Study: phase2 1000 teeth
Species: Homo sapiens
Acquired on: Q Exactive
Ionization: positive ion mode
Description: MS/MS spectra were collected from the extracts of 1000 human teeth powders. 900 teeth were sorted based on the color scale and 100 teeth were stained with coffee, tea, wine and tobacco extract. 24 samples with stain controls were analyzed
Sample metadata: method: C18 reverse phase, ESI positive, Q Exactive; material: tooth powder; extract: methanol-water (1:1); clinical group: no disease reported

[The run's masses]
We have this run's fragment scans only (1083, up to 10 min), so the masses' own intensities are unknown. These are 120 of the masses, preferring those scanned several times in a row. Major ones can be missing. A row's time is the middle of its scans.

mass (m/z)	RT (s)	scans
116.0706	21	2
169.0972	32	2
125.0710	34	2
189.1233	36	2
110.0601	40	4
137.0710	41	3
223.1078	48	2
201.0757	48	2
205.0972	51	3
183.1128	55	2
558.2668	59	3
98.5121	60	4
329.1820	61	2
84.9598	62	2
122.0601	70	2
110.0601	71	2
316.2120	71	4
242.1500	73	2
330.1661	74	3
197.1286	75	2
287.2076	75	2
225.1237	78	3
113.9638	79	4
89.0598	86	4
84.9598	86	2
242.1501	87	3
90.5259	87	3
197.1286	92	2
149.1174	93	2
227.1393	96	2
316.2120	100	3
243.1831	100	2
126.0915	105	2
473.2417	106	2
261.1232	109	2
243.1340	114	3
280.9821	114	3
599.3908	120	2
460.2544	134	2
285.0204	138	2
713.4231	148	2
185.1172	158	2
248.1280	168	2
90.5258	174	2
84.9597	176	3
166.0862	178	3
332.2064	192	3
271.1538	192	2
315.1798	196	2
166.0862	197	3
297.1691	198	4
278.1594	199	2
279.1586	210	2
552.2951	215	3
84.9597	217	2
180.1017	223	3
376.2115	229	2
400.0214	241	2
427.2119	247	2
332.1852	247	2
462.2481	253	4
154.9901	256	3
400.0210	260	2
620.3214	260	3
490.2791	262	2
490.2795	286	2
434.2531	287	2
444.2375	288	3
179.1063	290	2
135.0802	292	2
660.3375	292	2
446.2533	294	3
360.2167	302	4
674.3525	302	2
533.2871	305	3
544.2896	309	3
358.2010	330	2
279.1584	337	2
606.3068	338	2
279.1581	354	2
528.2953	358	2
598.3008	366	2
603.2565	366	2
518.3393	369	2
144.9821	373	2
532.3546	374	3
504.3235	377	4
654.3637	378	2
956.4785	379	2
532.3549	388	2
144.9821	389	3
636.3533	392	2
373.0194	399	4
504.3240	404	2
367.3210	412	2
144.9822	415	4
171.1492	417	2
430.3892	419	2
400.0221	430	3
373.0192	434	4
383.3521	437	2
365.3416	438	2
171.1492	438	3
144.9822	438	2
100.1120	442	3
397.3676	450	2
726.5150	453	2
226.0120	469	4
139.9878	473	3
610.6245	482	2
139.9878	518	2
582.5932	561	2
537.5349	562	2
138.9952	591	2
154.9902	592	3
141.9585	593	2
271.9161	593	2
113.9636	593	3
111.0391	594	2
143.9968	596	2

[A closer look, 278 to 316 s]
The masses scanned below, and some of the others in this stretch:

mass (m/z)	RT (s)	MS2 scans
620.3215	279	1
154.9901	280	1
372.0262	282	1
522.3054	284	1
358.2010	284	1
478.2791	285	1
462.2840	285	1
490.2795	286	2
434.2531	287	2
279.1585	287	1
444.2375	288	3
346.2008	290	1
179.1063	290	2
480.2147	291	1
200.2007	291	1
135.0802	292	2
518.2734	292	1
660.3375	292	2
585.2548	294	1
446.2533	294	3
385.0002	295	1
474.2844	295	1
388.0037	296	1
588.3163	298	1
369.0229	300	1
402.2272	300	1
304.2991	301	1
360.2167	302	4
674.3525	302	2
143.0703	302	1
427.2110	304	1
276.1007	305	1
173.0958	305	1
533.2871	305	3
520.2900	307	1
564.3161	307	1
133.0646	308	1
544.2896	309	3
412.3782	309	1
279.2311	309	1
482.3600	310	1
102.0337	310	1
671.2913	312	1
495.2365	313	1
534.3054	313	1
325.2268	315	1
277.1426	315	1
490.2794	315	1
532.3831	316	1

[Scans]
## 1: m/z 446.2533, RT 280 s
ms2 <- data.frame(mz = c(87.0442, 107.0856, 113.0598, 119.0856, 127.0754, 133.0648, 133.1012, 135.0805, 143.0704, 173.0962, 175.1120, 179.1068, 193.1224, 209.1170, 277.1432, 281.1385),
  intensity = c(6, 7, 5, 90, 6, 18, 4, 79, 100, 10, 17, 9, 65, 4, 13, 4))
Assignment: Ion C25H36NO6+, likely [M+NH4]+ of C25H32O6; structure open. Likely class: Benzene and substituted derivatives.
Peak assignments: m/z 281.1385 C15H21O5+; m/z 277.1432 C16H21O4+; m/z 209.1170 C12H17O3+; m/z 193.1224 C12H17O2+; m/z 179.1068 C11H15O2+; m/z 175.1120 C12H15O+; m/z 173.0962 C12H13O+; m/z 143.0704 C7H11O3+; m/z 135.0805 C9H11O+; m/z 133.1012 C10H13+; m/z 133.0648 C9H9O+; m/z 127.0754 C7H11O2+; m/z 119.0856 C9H11+; m/z 113.0598 C6H9O2+; m/z 107.0856 C8H11+; m/z 87.0442 C4H7O2+
Ranked candidates for C25H32O6 [M+NH4]+: C=C(C)C(=O)OCC(O)COc1ccc(C(C)(C)c2ccc(OCC(C)O)cc2)cc1 (in silico) 15%; C=C(C)C(=O)OCC(O)COc1ccc(C(C)(C)c2ccc(OCOCC)cc2)cc1 5%; CC=CC(=O)OCC(O)COc1ccc(C(C)(C)c2ccc(OCC(C)O)cc2)cc1 (in silico) 3%; something else 77%

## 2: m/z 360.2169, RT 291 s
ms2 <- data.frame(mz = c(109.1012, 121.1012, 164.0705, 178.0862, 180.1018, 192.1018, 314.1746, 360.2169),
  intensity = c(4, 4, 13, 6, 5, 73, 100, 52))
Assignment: Ion formula C21H30NO4+; adduct and structure open.
Peak assignments: m/z 360.2169 C21H30NO4+ precursor; m/z 314.1746 C19H24NO3+ loss of C2H6O; m/z 192.1018 C11H14NO2+; m/z 180.1018 C10H14NO2+; m/z 178.0862 C10H12NO2+; m/z 164.0705 C9H10NO2+; m/z 121.1012 C9H13+; m/z 109.1012 C8H13+

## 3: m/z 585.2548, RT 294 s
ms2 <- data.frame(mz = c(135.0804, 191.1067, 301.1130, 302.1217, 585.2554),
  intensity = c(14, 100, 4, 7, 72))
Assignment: Tentative formulas, best first: C28H41O13+, score 0.77. The first would be C28H40O13 as [M+H]+. Under C28H41O13+: peaks explained: 301.1130 C10H21O10+, 191.1067 C12H15O2+, 135.0804 C9H11O+.

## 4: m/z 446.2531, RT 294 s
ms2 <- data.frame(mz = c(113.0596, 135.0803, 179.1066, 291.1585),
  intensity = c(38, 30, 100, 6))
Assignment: Ion C25H36NO6+, likely [M+NH4]+ of C25H32O6; structure open. Likely class: Benzene and substituted derivatives.
Peak assignments: m/z 291.1585 C17H23O4+; m/z 179.1066 C11H15O2+; m/z 135.0803 C9H11O+; m/z 113.0596 C6H9O2+
Ranked candidates for C25H32O6 [M+NH4]+: C=C(C)C(=O)OCCOCCOc1ccc(C(C)(C)c2ccc(OCCO)cc2)cc1 46%; something else 54%

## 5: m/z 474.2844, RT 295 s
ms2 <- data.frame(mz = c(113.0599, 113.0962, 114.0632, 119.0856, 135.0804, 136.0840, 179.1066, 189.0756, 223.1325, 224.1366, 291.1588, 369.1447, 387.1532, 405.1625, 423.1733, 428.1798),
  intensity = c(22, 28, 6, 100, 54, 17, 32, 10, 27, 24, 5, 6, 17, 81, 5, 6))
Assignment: Ion C27H40NO6+, likely [M+NH4]+ of C27H36O6; structure open. Likely class: Benzene and substituted derivatives.
Peak assignments: m/z 291.1588 C17H23O4+; m/z 223.1325 C13H19O3+; m/z 189.0756 C8H13O5+; m/z 179.1066 C11H15O2+; m/z 135.0804 C9H11O+; m/z 119.0856 C9H11+; m/z 113.0962 C7H13O+; m/z 113.0599 C6H9O2+

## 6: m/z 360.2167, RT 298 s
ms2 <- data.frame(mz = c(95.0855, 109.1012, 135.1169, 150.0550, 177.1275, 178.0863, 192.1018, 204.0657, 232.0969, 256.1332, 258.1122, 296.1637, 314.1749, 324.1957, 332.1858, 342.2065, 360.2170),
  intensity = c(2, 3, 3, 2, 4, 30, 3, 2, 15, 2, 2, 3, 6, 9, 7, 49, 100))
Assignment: Ion formula C21H30NO4+; adduct and structure open. Likely class: Benzene and substituted derivatives.
Peak assignments: m/z 360.2170 C21H30NO4+ precursor; m/z 342.2065 C21H28NO3+ loss of H2O; m/z 332.1858 C19H26NO4+ loss of C2H4; m/z 324.1957 C21H26NO2+ loss of 2 H2O; m/z 314.1749 C19H24NO3+ loss of C2H6O; m/z 296.1637 C19H22NO2+; m/z 258.1122 C15H16NO3+; m/z 256.1332 C16H18NO2+; m/z 232.0969 C13H14NO3+; m/z 204.0657 C11H10NO3+; m/z 192.1018 C11H14NO2+; m/z 178.0863 C10H12NO2+; m/z 177.1275 C12H17O+; m/z 150.0550 C8H8NO2+; m/z 135.1169 C10H15+; m/z 109.1012 C8H13+; m/z 95.0855 C7H11+

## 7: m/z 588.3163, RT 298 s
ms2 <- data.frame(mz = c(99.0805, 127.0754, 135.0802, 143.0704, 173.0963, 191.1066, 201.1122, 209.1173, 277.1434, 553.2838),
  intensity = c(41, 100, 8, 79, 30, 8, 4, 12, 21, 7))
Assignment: Ion C32H46NO9+, likely [M+NH4]+ of C32H42O9; structure open. Likely class: Benzene and substituted derivatives.
Peak assignments: m/z 277.1434 C16H21O4+; m/z 209.1173 C12H17O3+; m/z 201.1122 C10H17O4+; m/z 191.1066 C12H15O2+; m/z 173.0963 C12H13O+; m/z 143.0704 C7H11O3+; m/z 135.0802 C9H11O+; m/z 127.0754 C7H11O2+; m/z 99.0805 C6H11O+

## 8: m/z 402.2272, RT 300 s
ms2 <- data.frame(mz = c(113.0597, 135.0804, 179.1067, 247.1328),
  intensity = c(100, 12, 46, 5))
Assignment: Ion C23H32NO5+, likely [M+NH4]+ of C23H28O5; structure open. Likely class: Benzene and substituted derivatives.
Peak assignments: m/z 247.1328 C15H19O3+; m/z 179.1067 C11H15O2+; m/z 135.0804 C9H11O+; m/z 113.0597 C6H9O2+
Ranked candidates for C23H28O5 [M+NH4]+: C=C(C)C(=O)OCCOc1ccc(C(C)(C)c2ccc(OCCO)cc2)cc1 (in silico) 20%; something else 80%

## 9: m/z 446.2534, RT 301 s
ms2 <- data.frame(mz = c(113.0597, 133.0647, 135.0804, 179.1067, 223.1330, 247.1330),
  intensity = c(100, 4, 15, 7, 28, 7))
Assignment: Ion C25H36NO6+, likely [M+NH4]+ of C25H32O6; structure open. Likely class: Benzene and substituted derivatives.
Peak assignments: m/z 247.1330 C15H19O3+; m/z 223.1330 C13H19O3+; m/z 179.1067 C11H15O2+; m/z 135.0804 C9H11O+; m/z 133.0647 C9H9O+; m/z 113.0597 C6H9O2+
Ranked candidates for C25H32O6 [M+NH4]+: C=C(C)C(=O)OCCOCCOc1ccc(C(C)(C)c2ccc(OCCO)cc2)cc1 17%; C=C(C)C(=O)OCCOc1ccc(C(C)(C)c2ccc(OCCOCCO)cc2)cc1 (in silico) 15%; something else 68%

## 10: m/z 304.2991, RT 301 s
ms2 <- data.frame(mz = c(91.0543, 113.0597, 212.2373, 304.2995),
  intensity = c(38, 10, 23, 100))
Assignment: Benzododecinium, CCCCCCCCCCCC[N+](C)(C)Cc1ccccc1 or a close isomer (C21H38N, [M]+). Likely class: Benzene and substituted derivatives.
Peak assignments: m/z 304.2995 C21H38N+ precursor; m/z 212.2373 C14H30N+ loss of C7H8; m/z 91.0543 C7H7+

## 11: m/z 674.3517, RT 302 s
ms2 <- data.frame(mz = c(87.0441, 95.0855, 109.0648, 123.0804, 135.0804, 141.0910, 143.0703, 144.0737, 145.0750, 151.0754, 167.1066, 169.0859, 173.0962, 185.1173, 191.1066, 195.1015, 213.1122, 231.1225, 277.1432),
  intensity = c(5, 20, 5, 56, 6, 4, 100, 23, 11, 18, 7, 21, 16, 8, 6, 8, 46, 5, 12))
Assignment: Ion C36H52NO11+, likely [M+NH4]+ of C36H48O11; structure open. A better scan would help confirm this.
Peak assignments: m/z 277.1432 C16H21O4+; m/z 231.1225 C11H19O5+; m/z 213.1122 C11H17O4+; m/z 195.1015 C11H15O3+; m/z 191.1066 C12H15O2+; m/z 185.1173 C10H17O3+; m/z 173.0962 C12H13O+; m/z 169.0859 C9H13O3+; m/z 167.1066 C10H15O2+; m/z 151.0754 C9H11O2+; m/z 143.0703 C7H11O3+; m/z 141.0910 C8H13O2+; m/z 135.0804 C9H11O+; m/z 123.0804 C8H11O+; m/z 109.0648 C7H9O+; m/z 95.0855 C7H11+; m/z 87.0441 C4H7O2+

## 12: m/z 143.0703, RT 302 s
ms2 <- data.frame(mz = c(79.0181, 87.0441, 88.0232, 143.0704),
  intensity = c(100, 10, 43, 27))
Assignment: Ion formula C7H11O3+; adduct and structure open. Possibly formed in the source.
Peak assignments: m/z 143.0704 C7H11O3+ precursor; m/z 87.0441 C4H7O2+ loss of C3H4O; m/z 79.0181 C5H3O+

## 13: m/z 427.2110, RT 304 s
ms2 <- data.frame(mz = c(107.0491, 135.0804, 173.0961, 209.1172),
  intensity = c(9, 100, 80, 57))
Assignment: Ion formula C25H31O6+; adduct and structure open. Likely class: Benzene and substituted derivatives.
Peak assignments: m/z 209.1172 C12H17O3+; m/z 173.0961 C12H13O+; m/z 135.0804 C9H11O+; m/z 107.0491 C7H7O+

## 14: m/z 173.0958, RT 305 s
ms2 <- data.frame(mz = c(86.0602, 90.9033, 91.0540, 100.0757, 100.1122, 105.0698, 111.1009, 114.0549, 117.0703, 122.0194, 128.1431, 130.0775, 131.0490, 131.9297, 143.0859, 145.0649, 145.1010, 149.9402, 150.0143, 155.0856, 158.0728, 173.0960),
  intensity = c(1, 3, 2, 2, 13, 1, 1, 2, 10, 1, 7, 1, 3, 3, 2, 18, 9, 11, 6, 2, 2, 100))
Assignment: Ion formula C12H13O+; adduct and structure open.
Peak assignments: m/z 173.0960 C12H13O+ precursor; m/z 158.0728 C11H10O+•; m/z 155.0856 C12H11+ loss of H2O; m/z 145.1010 C11H13+ loss of CO; m/z 145.0649 C10H9O+ loss of C2H4; m/z 143.0859 C11H11+ loss of CH2O; m/z 131.0490 C9H7O+ loss of C3H6; m/z 117.0703 C9H9+ loss of C3H4O; m/z 105.0698 C8H9+ loss of C4H4O; m/z 91.0540 C7H7+ loss of C5H6O

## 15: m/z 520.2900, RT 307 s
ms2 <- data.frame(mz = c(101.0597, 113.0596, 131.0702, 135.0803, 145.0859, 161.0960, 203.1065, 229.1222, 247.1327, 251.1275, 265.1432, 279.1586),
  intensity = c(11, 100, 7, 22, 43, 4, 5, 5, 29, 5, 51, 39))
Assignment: Ion C28H42NO8+, likely [M+NH4]+ of C28H38O8; structure open. Likely class: Benzene and substituted derivatives.
Peak assignments: m/z 279.1586 C16H23O4+; m/z 265.1432 C15H21O4+; m/z 251.1275 C14H19O4+; m/z 247.1327 C15H19O3+; m/z 229.1222 C15H17O2+; m/z 203.1065 C13H15O2+; m/z 161.0960 C11H13O+; m/z 145.0859 C7H13O3+; m/z 135.0803 C9H11O+; m/z 131.0702 C6H11O3+; m/z 113.0596 C6H9O2+; m/z 101.0597 C5H9O2+

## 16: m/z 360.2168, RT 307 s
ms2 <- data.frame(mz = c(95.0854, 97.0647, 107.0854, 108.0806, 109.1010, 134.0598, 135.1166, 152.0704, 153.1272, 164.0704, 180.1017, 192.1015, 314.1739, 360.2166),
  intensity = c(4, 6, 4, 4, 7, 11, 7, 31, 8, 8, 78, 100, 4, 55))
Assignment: Ion formula C21H30NO4+; adduct and structure open.
Peak assignments: m/z 360.2166 C21H30NO4+ precursor; m/z 314.1739 C19H24NO3+ loss of C2H6O; m/z 192.1015 C11H14NO2+; m/z 180.1017 C10H14NO2+; m/z 164.0704 C9H10NO2+; m/z 153.1272 C10H17O+; m/z 152.0704 C8H10NO2+; m/z 135.1166 C10H15+; m/z 134.0598 C8H8NO+; m/z 109.1010 C8H13+; m/z 108.0806 C7H10N+; m/z 107.0854 C8H11+; m/z 97.0647 C6H9O+; m/z 95.0854 C7H11+

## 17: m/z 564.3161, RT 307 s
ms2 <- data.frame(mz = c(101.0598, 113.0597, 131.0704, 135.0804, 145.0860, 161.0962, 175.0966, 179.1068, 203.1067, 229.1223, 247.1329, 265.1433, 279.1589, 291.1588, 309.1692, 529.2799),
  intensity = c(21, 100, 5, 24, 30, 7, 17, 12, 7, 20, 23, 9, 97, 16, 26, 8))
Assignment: Ion C30H46NO9+, likely [M+NH4]+ of C30H42O9; structure open.
Peak assignments: m/z 529.2799 C30H41O8+ loss of H2O + NH3; m/z 309.1692 C17H25O5+; m/z 291.1588 C17H23O4+; m/z 279.1589 C16H23O4+; m/z 265.1433 C15H21O4+; m/z 247.1329 C15H19O3+; m/z 229.1223 C15H17O2+; m/z 203.1067 C13H15O2+; m/z 179.1068 C11H15O2+; m/z 175.0966 C8H15O4+; m/z 161.0962 C11H13O+; m/z 145.0860 C7H13O3+; m/z 135.0804 C9H11O+; m/z 131.0704 C6H11O3+; m/z 113.0597 C6H9O2+; m/z 101.0598 C5H9O2+

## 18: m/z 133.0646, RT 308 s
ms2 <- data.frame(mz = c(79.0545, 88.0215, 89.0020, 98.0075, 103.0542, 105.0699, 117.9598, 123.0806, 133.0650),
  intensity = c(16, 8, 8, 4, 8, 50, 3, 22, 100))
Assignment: Ion formula C9H9O+; adduct and structure open. Likely class: Benzene and substituted derivatives.
Peak assignments: m/z 133.0650 C9H9O+ precursor; m/z 105.0699 C8H9+ loss of CO; m/z 103.0542 C8H7+ loss of CH2O; m/z 79.0545 C6H7+ loss of C3H2O

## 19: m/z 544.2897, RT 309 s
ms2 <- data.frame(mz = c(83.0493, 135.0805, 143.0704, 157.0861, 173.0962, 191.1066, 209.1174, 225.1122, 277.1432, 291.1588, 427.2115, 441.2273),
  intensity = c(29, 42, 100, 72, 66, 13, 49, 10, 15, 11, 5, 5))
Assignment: Ion C30H42NO8+, likely [M+NH4]+ of C30H38O8; structure open. Likely class: Benzene and substituted derivatives.
Peak assignments: m/z 441.2273 C26H33O6+; m/z 427.2115 C25H31O6+; m/z 291.1588 C17H23O4+; m/z 277.1432 C16H21O4+; m/z 225.1122 C12H17O4+; m/z 209.1174 C12H17O3+; m/z 191.1066 C12H15O2+; m/z 173.0962 C12H13O+; m/z 157.0861 C8H13O3+; m/z 143.0704 C7H11O3+; m/z 135.0805 C9H11O+; m/z 83.0493 C5H7O+
Ranked candidates for C30H38O8 [M+NH4]+: C=C(C)C(=O)OCC(O)COc1ccc(C(C)(C)c2ccc(OCC(O)COC(=O)C(=C)CC)cc2)cc1 (in silico) 13%; something else 87%

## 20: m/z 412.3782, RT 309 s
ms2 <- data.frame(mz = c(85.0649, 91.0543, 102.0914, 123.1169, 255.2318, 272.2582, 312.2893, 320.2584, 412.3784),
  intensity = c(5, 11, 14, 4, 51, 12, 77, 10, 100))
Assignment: Ion C25H50NO3+, likely [M+H]+ of C25H49NO3; structure open. Likely class: Fatty Acyls.
Peak assignments: m/z 412.3784 C25H50NO3+ precursor; m/z 312.2893 C19H38NO2+; m/z 272.2582 C16H34NO2+; m/z 255.2318 C16H31O2+; m/z 123.1169 C9H15+; m/z 102.0914 C5H12NO+; m/z 91.0543 C7H7+; m/z 85.0649 C5H9O+
Ranked candidates for C25H49NO3 [M+H]+: CCCCCCCCCCCCCC(=O)OCCN1C(C)(C)CC(O)CC1(C)C (in silico) 18%; something else 82%

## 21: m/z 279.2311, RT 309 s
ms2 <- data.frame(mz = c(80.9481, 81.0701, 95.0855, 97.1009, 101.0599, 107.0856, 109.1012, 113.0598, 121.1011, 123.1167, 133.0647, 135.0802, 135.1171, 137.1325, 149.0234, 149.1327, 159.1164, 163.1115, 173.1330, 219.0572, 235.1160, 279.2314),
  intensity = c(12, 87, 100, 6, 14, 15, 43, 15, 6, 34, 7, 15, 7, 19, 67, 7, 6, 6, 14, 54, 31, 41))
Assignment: Ion formula C18H31O2+; adduct and structure open. Likely class: Fatty Acyls.
Peak assignments: m/z 279.2314 C18H31O2+ precursor; m/z 163.1115 C11H15O+; m/z 149.1327 C11H17+; m/z 137.1325 C10H17+; m/z 135.1171 C10H15+; m/z 135.0802 C9H11O+; m/z 133.0647 C9H9O+; m/z 123.1167 C9H15+; m/z 121.1011 C9H13+; m/z 113.0598 C6H9O2+; m/z 109.1012 C8H13+; m/z 107.0856 C8H11+; m/z 101.0599 C5H9O2+; m/z 97.1009 C7H13+; m/z 95.0855 C7H11+; m/z 81.0701 C6H9+

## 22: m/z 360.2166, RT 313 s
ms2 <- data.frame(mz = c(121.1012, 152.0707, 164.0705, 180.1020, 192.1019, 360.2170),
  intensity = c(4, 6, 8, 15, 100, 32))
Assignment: Ion formula C21H30NO4+; adduct and structure open.
Peak assignments: m/z 360.2170 C21H30NO4+ precursor; m/z 192.1019 C11H14NO2+; m/z 180.1020 C10H14NO2+; m/z 164.0705 C9H10NO2+; m/z 152.0707 C8H10NO2+; m/z 121.1012 C9H13+

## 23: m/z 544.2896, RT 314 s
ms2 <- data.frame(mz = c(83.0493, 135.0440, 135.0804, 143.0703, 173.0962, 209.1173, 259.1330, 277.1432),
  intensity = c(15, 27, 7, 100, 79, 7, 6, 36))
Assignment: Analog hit: {(Propane-2,2-diyl)bis[(4,1-phenylene)oxy]-2-hydroxypropane-3,1-diyl} bis(2-methylprop-2-enoate) | C=C(C)C(=O)OCC(O)COc1ccc(C(C)(C)c2ccc(OCC(O)COC(=O)C(=C)C)cc2)cc1 | [M+NH4]+ | delta +14.0157 | +CH2. (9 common, 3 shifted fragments) So [M+NH4]+ of C30H38O8. The formula is firmer than the structure.
Peak assignments: m/z 277.1432 C16H21O4+; m/z 259.1330 C16H19O3+; m/z 209.1173 C12H17O3+; m/z 173.0962 C12H13O+; m/z 143.0703 C7H11O3+; m/z 135.0804 C9H11O+; m/z 83.0493 C5H7O+

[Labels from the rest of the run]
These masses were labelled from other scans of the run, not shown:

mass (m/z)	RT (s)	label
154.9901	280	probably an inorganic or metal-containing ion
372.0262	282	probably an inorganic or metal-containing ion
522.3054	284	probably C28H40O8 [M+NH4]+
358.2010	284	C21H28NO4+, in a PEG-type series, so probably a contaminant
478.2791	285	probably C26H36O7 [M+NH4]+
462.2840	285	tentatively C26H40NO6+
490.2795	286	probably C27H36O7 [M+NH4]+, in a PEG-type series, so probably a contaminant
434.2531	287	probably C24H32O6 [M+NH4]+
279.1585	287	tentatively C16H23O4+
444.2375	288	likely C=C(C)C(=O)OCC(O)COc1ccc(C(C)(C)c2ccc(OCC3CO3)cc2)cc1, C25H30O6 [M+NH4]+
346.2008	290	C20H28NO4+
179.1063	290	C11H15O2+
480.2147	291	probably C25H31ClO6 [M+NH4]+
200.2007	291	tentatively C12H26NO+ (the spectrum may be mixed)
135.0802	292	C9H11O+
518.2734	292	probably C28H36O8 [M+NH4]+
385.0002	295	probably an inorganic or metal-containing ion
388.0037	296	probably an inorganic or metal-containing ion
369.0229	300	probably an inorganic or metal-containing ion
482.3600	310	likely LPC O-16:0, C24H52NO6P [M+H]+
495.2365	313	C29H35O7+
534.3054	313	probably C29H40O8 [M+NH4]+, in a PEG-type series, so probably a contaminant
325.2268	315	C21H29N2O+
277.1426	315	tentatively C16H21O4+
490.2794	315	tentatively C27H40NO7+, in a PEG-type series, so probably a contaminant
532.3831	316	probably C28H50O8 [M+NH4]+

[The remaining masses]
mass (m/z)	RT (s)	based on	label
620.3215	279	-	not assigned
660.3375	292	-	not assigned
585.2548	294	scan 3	not assigned
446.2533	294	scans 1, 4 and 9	probably C25H32O6 [M+NH4]+, in a PEG-type series, so probably a contaminant
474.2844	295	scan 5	probably C27H36O6 [M+NH4]+
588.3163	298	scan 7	probably C32H42O9 [M+NH4]+
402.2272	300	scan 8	probably C23H28O5 [M+NH4]+, in a PEG-type series, so probably a contaminant
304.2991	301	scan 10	Benzododecinium or an isomer, C21H38N [M]+, usually a lab contaminant
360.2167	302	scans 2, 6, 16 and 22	C21H30NO4+
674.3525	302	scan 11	probably C36H48O11 [M+NH4]+
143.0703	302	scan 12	C7H11O3+
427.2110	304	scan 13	C25H31O6+
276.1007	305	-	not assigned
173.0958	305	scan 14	C12H13O+
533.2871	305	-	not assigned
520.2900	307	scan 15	probably C28H38O8 [M+NH4]+
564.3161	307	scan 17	probably C30H42O9 [M+NH4]+
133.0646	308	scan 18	C9H9O+
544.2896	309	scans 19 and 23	probably C30H38O8 [M+NH4]+
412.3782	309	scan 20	probably C25H49NO3 [M+H]+
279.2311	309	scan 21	C18H31O2+
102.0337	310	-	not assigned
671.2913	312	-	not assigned